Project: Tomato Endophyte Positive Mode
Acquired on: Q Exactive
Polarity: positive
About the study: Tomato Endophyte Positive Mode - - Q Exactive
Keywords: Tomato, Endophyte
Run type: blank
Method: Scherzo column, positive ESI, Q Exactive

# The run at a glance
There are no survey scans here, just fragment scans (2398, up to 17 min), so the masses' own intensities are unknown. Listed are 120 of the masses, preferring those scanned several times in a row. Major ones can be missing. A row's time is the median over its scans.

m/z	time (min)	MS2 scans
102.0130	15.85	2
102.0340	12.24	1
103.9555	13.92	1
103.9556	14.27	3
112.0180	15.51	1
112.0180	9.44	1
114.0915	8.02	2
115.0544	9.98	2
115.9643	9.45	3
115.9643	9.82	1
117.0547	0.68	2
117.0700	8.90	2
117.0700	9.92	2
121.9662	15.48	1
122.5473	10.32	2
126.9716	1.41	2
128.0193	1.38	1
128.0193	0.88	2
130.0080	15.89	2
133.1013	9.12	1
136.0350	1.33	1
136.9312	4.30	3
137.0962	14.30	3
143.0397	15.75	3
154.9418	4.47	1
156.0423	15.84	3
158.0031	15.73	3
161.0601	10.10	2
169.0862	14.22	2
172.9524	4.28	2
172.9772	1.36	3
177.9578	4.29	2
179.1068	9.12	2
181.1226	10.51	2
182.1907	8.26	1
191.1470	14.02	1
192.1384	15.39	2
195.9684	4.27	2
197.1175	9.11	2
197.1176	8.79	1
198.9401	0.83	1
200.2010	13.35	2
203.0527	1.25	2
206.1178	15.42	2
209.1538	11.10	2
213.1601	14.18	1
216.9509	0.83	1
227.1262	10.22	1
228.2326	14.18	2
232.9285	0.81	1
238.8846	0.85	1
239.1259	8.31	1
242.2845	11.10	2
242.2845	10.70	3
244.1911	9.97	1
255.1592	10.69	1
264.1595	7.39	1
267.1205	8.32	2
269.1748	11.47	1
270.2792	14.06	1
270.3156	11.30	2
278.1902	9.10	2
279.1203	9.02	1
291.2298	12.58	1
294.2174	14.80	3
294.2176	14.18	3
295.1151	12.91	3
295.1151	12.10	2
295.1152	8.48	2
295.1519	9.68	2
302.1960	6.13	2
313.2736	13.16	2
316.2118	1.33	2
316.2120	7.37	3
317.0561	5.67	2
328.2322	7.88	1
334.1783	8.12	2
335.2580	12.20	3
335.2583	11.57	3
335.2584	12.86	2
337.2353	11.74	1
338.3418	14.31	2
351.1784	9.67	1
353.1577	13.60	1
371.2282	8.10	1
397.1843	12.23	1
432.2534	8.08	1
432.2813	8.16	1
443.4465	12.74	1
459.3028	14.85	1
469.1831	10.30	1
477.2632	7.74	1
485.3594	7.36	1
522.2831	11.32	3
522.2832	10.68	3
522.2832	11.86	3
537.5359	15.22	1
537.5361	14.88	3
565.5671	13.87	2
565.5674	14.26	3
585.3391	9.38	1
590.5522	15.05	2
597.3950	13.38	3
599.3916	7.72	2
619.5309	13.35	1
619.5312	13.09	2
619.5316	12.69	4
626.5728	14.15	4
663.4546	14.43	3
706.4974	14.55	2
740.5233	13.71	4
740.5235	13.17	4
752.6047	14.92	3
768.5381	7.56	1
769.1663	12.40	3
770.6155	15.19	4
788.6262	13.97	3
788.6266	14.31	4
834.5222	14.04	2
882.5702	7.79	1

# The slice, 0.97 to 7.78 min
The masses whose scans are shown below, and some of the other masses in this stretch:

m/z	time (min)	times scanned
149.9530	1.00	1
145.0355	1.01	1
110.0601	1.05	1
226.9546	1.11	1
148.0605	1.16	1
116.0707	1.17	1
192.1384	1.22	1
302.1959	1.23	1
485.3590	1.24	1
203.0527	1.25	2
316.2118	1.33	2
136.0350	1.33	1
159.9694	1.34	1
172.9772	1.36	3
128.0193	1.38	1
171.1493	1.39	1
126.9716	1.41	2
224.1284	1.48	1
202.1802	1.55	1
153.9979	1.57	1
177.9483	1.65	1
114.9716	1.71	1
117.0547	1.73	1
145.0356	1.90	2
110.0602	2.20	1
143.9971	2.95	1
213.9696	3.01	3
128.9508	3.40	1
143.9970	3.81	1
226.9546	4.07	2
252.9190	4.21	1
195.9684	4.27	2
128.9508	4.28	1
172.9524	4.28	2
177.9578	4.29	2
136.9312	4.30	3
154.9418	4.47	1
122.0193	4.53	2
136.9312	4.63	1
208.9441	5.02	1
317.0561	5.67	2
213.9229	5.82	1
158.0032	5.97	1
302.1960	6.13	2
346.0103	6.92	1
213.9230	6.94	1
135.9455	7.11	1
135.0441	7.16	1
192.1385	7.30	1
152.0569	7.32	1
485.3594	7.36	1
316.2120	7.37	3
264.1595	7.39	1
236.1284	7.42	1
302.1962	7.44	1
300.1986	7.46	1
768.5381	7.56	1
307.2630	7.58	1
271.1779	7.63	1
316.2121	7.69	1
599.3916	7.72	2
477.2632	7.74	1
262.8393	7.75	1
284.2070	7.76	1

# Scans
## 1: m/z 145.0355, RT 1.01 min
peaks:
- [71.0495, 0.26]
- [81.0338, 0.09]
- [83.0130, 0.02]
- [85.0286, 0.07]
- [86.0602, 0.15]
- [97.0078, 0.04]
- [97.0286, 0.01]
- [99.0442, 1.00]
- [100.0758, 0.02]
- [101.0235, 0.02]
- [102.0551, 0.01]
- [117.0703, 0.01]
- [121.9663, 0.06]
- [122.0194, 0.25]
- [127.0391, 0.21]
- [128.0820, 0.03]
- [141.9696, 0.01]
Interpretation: By mass alone: 85.0286 C4H5O2+.

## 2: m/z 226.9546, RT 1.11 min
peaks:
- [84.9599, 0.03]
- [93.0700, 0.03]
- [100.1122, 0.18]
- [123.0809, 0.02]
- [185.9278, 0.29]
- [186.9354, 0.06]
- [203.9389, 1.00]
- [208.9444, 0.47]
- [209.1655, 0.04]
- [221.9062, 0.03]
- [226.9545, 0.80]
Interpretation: Likely inorganic or metal-containing ion.

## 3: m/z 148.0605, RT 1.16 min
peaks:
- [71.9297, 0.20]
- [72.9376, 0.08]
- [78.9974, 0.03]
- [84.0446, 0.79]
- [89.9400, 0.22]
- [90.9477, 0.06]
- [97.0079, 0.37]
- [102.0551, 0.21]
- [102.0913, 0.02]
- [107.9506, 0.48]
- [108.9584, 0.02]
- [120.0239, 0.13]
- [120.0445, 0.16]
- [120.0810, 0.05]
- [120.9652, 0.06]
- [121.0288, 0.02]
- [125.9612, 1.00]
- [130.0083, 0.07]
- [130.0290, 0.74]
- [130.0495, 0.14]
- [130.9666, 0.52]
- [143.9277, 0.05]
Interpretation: Tentatively glutamic acid, NC(CCC(=O)O)C(=O)O (C5H9NO4, [M+H]+). Some main peaks are unassigned, so the spectrum may be mixed.

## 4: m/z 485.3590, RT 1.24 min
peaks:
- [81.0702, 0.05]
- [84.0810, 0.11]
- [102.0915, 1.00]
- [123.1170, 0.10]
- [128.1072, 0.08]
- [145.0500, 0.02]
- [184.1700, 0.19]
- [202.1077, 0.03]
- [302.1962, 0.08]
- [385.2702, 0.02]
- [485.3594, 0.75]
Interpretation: Tentatively CC1(C)CC(OC(=O)CCC(=O)OC2CC(C)(C)N(CCO)C(C)(C)C2)CC(C)(C)N1CCO or a related isomer (C26H48N2O6, [M+H]+). Likely class: Piperidines.
Chance of each structure for C26H48N2O6 [M+H]+: CC1(C)CC(OC(=O)CCC(=O)OC2CC(C)(C)N(CCO)C(C)(C)C2)CC(C)(C)N1CCO (0.42) | CCON1C(C)(C)CC(OC(=O)CCC(=O)OC2CC(C)(C)N(OCC)C(C)(C)C2)CC1(C)C (0.04) | other (0.54)
Fragment ions: 485.3594 precursor | 302.1962 C15H28NO5+ | 184.1700 C11H22NO+ | 128.1072 C7H14NO+ | 123.1170 C9H15+ | 102.0915 C5H12NO+ | 84.0810 C5H10N+ | 81.0702 C6H9+

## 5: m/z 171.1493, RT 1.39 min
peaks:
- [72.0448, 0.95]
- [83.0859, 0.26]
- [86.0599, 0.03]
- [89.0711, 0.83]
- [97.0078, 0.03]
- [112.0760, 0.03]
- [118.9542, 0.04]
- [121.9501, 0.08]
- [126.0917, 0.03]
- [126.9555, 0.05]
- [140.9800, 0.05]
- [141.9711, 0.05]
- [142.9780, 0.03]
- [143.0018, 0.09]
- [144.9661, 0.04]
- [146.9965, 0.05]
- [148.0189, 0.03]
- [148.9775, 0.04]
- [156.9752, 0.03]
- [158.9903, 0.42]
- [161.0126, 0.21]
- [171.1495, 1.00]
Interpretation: Likely formula C9H18N2O ([M+H]+, ion C9H19N2O+).
Chance of each structure for C9H18N2O [M+H]+: 3-Cyclohexyl-1,1-dimethylurea, CN(C)C(=O)NC1CCCCC1 (0.25) | other (0.75)
Fragment ions: 171.1495 precursor | 89.0711 C3H9N2O+ | 83.0859 C6H11+ | 72.0448 C3H6NO+

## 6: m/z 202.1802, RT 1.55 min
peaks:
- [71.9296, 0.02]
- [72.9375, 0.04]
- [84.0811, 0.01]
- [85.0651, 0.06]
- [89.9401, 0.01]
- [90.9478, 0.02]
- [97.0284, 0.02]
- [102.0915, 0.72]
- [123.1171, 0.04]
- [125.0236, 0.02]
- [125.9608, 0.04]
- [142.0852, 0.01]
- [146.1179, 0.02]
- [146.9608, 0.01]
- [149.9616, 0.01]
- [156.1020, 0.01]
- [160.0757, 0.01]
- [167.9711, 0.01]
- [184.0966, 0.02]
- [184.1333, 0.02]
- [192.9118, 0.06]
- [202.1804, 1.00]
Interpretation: Likely formula C11H23NO2 ([M+H]+, ion C11H24NO2+). This scan alone may not settle the call.
Chance of each structure for C11H23NO2 [M+H]+: 4-Hydroxy-1-(2-hydroxyethyl)-2,2,6,6-tetramethylpiperidine, CC1(C)CC(O)CC(C)(C)N1CCO (0.31) | other (0.69)
Fragment ions: 202.1804 precursor | 123.1171 C9H15+ | 102.0915 C5H12NO+ | 85.0651 C5H9O+

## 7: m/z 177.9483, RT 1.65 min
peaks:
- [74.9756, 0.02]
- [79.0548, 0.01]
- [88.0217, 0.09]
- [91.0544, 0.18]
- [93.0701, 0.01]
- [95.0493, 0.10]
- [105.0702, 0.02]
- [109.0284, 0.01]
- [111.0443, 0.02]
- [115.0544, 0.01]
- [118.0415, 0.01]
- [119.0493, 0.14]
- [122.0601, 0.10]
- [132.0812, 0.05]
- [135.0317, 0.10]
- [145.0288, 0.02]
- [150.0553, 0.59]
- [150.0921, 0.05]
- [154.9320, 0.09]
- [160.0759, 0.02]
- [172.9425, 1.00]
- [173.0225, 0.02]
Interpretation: No annotation.

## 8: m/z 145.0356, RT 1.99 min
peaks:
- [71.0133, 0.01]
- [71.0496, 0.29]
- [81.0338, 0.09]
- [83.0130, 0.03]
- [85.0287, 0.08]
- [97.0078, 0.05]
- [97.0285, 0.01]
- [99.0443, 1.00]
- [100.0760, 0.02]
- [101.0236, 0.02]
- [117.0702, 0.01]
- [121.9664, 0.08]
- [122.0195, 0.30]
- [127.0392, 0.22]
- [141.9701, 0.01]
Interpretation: By mass alone: 85.0287 C4H5O2+, 71.0496 C4H7O+.

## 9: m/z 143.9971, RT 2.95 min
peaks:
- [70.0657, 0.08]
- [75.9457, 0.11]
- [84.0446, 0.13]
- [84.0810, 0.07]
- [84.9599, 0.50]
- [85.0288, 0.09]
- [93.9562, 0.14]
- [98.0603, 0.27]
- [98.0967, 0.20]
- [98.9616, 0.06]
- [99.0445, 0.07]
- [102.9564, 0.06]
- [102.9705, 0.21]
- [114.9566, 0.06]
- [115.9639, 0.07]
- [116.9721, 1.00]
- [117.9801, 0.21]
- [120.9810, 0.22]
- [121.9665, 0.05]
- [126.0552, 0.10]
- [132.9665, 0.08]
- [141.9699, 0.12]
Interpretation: Likely inorganic or metal-containing ion. This scan alone may not settle the call.

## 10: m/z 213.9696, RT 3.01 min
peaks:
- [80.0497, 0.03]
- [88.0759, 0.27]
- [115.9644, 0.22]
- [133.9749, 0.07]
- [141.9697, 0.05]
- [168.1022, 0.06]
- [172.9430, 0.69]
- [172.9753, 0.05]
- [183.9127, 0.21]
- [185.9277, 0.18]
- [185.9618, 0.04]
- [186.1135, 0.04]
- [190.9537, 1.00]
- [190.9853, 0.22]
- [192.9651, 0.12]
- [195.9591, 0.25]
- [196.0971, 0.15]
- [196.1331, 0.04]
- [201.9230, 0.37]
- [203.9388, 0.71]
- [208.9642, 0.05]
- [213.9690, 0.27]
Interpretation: Likely inorganic or metal-containing ion.

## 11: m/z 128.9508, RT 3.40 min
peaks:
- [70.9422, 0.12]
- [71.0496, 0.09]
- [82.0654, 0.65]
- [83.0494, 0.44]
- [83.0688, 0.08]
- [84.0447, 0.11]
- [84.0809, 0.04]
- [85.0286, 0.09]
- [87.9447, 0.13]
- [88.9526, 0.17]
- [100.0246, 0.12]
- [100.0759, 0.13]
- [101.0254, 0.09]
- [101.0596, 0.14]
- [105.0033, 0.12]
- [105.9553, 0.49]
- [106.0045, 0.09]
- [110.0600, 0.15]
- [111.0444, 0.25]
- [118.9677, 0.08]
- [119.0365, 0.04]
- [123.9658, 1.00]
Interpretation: Unknown.

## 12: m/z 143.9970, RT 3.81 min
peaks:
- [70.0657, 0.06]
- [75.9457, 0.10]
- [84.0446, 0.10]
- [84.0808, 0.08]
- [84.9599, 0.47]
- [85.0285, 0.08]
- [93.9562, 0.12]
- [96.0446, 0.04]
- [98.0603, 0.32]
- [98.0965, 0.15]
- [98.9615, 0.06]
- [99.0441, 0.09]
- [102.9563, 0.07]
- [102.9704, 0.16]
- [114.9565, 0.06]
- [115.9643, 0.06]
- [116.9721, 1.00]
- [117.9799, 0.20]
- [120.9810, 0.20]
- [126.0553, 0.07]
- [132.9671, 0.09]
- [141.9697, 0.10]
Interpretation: Likely inorganic or metal-containing ion. This scan alone may not settle the call.

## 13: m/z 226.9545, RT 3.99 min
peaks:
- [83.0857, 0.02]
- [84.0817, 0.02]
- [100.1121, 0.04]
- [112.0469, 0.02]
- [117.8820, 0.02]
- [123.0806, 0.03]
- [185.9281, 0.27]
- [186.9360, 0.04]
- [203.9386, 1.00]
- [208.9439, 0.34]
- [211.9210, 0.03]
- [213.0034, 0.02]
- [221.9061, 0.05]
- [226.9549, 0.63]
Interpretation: Likely salt cluster ion.

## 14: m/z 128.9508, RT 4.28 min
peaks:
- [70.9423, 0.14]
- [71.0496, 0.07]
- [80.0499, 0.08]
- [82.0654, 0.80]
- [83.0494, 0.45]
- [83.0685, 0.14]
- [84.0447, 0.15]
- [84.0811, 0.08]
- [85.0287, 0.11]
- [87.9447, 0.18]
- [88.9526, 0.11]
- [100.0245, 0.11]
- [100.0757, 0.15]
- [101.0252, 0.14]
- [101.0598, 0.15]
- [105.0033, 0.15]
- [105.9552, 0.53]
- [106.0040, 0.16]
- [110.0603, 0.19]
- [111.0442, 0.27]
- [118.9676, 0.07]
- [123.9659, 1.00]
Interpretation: Unknown.

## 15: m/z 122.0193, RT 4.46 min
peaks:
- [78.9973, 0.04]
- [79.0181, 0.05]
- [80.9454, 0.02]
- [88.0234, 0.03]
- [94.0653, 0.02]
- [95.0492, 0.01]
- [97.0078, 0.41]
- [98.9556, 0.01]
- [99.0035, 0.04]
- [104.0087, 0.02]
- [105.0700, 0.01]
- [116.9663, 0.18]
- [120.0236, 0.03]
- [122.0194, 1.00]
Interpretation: No annotation.

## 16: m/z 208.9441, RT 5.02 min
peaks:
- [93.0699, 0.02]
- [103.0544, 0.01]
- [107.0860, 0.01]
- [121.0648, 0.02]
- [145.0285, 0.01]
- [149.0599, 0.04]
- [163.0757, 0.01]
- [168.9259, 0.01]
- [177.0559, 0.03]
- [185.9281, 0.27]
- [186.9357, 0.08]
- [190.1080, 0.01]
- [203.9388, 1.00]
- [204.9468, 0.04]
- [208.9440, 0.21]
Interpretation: Likely inorganic or metal-containing ion.

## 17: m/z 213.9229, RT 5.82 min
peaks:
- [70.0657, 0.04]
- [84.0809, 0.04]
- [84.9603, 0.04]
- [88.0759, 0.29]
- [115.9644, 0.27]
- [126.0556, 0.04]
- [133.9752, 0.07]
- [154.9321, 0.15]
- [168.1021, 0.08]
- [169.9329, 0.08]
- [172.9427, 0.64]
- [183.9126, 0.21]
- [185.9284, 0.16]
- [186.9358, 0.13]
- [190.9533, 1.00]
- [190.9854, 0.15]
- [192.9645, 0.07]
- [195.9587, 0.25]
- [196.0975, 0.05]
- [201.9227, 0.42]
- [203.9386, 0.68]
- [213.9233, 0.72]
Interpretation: Likely inorganic or metal-containing ion.

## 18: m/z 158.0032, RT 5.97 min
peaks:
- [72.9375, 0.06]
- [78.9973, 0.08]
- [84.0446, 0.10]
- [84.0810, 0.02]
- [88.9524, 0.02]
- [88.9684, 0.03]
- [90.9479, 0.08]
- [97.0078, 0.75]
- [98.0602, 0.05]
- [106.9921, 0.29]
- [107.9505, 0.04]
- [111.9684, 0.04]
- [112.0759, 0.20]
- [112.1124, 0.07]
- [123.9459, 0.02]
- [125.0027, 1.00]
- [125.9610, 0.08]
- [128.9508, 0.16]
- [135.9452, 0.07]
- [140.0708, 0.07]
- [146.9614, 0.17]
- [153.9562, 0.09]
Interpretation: No annotation.

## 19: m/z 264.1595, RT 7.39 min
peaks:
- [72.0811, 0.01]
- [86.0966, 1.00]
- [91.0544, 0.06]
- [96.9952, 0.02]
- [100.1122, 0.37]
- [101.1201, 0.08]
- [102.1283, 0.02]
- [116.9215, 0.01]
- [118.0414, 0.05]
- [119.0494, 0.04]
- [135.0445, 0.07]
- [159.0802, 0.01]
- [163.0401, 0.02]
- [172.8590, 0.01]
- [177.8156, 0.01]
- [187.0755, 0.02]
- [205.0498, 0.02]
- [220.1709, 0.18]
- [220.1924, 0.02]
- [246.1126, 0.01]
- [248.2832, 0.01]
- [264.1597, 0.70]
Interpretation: Tentative composition C15H22NO3+.
Fragment ions: 264.1597 precursor | 220.1709 C14H22NO+ | 135.0445 C8H7O2+ | 119.0494 C8H7O+ | 100.1122 C6H14N+ | 91.0544 C7H7+ | 86.0966 C5H12N+

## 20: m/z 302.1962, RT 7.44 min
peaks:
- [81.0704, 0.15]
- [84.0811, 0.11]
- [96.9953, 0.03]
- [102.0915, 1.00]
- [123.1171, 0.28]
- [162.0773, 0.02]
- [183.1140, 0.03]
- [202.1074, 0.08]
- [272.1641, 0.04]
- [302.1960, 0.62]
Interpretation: Tentatively CC1(C)CC(OC(=O)CCC(=O)O)CC(C)(C)N1CCO (C15H27NO5, [M+H]+).
Chance of each structure for C15H27NO5 [M+H]+: CC1(C)CC(OC(=O)CCC(=O)O)CC(C)(C)N1CCO (0.64) | CC1(C)CC(O)CC(C)(C)N1CCOC(=O)CCC(=O)O (0.05) | CCON1C(C)(C)CC(OC(=O)CCC(=O)O)CC1(C)C (0.04) | CC(O)N1C(C)(C)CC(OC(=O)CCC(=O)O)CC1(C)C (0.03) | other (0.24)
Fragment ions: 302.1960 precursor | 202.1074 C9H16NO4+ | 123.1171 C9H15+ | 102.0915 C5H12NO+ | 84.0811 C5H10N+ | 81.0704 C6H9+

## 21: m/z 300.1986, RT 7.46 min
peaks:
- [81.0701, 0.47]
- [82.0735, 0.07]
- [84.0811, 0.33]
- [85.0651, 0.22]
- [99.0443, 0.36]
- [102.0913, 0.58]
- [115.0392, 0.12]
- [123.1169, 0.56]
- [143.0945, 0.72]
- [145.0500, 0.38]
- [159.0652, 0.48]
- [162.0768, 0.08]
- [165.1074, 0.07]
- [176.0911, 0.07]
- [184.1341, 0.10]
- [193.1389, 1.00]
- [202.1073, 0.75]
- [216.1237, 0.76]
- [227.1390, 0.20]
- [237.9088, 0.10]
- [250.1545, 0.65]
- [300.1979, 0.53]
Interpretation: By mass alone: 123.1169 C9H15+, 84.0811 C5H10N+, 81.0701 C6H9+. Commonly read as 84.0811 (lysine or pipecolate immonium), though other structures fit.

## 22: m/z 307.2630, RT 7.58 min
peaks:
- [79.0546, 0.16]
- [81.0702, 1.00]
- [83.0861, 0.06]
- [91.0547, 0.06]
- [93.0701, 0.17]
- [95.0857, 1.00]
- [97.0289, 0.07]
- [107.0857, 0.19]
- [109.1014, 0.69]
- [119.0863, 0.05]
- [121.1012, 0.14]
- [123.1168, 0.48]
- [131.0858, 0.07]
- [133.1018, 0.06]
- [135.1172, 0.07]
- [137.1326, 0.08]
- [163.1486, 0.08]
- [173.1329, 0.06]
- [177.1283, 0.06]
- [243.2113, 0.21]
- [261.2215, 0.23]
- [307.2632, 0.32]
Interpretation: Likely formula C20H34O2 ([M+H]+, ion C20H35O2+). Likely class: Fatty Acyls.
Fragment ions: 307.2632 precursor | 261.2215 C18H29O+ | 243.2113 C18H27+ | 177.1283 C12H17O+ | 163.1486 C12H19+ | 137.1326 C10H17+ | 135.1172 C10H15+ | 133.1018 C10H13+ | 131.0858 C10H11+ | 123.1168 C9H15+ | 121.1012 C9H13+ | 119.0863 C9H11+ | 109.1014 C8H13+ | 107.0857 C8H11+ | 97.0289 C5H5O2+ | 95.0857 C7H11+ | 93.0701 C7H9+ | 91.0547 C7H7+ | 83.0861 C6H11+ | 81.0702 C6H9+ | 79.0546 C6H7+

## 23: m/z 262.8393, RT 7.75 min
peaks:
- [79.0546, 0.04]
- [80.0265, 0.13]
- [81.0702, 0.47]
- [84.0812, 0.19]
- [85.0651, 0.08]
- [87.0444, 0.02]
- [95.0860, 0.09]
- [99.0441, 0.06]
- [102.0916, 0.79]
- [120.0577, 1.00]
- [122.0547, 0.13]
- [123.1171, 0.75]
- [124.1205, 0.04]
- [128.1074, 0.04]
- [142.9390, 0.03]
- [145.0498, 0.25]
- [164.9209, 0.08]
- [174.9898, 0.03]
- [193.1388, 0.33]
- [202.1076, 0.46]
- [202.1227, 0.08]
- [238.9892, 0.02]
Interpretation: No annotation.

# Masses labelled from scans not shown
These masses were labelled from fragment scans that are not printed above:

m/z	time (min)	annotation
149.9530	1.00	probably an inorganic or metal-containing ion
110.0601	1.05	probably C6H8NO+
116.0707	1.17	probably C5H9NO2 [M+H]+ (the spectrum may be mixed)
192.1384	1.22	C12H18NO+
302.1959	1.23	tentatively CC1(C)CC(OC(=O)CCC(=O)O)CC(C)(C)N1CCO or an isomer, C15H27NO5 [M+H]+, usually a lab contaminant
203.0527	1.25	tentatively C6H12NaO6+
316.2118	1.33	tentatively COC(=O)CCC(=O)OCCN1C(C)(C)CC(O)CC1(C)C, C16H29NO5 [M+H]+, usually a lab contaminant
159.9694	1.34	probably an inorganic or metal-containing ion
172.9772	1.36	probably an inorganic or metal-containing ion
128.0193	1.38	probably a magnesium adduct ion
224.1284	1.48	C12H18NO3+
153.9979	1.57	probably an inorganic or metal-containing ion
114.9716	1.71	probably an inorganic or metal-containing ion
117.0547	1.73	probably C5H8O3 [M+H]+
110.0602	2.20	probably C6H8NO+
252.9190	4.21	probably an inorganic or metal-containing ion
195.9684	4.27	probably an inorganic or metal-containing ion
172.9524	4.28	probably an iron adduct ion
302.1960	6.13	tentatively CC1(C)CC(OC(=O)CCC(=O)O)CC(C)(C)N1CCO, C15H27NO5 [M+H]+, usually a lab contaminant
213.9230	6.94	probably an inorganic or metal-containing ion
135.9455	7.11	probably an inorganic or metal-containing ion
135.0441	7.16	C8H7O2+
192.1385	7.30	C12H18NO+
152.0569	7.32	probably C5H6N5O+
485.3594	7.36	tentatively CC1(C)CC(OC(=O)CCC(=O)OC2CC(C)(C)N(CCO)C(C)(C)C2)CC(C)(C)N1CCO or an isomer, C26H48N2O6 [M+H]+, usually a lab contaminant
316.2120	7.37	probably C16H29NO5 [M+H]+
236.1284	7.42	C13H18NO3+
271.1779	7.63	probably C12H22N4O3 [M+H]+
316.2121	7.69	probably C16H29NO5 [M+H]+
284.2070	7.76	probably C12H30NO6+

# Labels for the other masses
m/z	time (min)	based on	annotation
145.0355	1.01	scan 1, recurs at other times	unlabelled (perhaps background, or a peak's tail)
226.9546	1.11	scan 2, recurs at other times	probably an inorganic or metal-containing ion (perhaps background, or a peak's tail)
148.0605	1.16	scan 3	tentatively glutamic acid, C5H9NO4 [M+H]+ (the spectrum may be mixed)
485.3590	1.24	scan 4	tentatively CC1(C)CC(OC(=O)CCC(=O)OC2CC(C)(C)N(CCO)C(C)(C)C2)CC(C)(C)N1CCO or an isomer, C26H48N2O6 [M+H]+, usually a lab contaminant
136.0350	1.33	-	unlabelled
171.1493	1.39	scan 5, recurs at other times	probably C9H18N2O [M+H]+ (perhaps background, or a peak's tail)
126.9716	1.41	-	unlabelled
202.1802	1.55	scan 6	probably C11H23NO2 [M+H]+
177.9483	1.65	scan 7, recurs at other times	unlabelled (perhaps background, or a peak's tail)
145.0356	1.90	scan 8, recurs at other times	unlabelled (perhaps background, or a peak's tail)
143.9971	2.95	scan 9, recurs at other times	probably an inorganic or metal-containing ion (perhaps background, or a peak's tail)
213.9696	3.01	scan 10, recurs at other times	probably an inorganic or metal-containing ion (perhaps background, or a peak's tail)
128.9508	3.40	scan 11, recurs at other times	unlabelled (perhaps background, or a peak's tail)
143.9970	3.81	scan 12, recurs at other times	probably an inorganic or metal-containing ion (perhaps background, or a peak's tail)
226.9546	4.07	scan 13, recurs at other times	probably a salt cluster ion (perhaps background, or a peak's tail)
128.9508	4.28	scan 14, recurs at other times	unlabelled (perhaps background, or a peak's tail)
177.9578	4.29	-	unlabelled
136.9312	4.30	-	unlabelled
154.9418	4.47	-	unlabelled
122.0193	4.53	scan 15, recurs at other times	unlabelled (perhaps background, or a peak's tail)
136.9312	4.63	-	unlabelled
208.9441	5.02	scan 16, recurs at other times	probably an inorganic or metal-containing ion (perhaps background, or a peak's tail)
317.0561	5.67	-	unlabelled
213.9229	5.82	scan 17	probably an inorganic or metal-containing ion
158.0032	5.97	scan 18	unlabelled
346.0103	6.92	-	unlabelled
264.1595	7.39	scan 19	tentatively C15H22NO3+
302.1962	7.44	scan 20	tentatively CC1(C)CC(OC(=O)CCC(=O)O)CC(C)(C)N1CCO, C15H27NO5 [M+H]+, usually a lab contaminant
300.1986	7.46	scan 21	unlabelled
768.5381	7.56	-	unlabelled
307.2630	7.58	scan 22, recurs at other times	probably C20H34O2 [M+H]+ (perhaps background, or a peak's tail)
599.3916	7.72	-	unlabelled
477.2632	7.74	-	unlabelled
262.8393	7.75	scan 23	unlabelled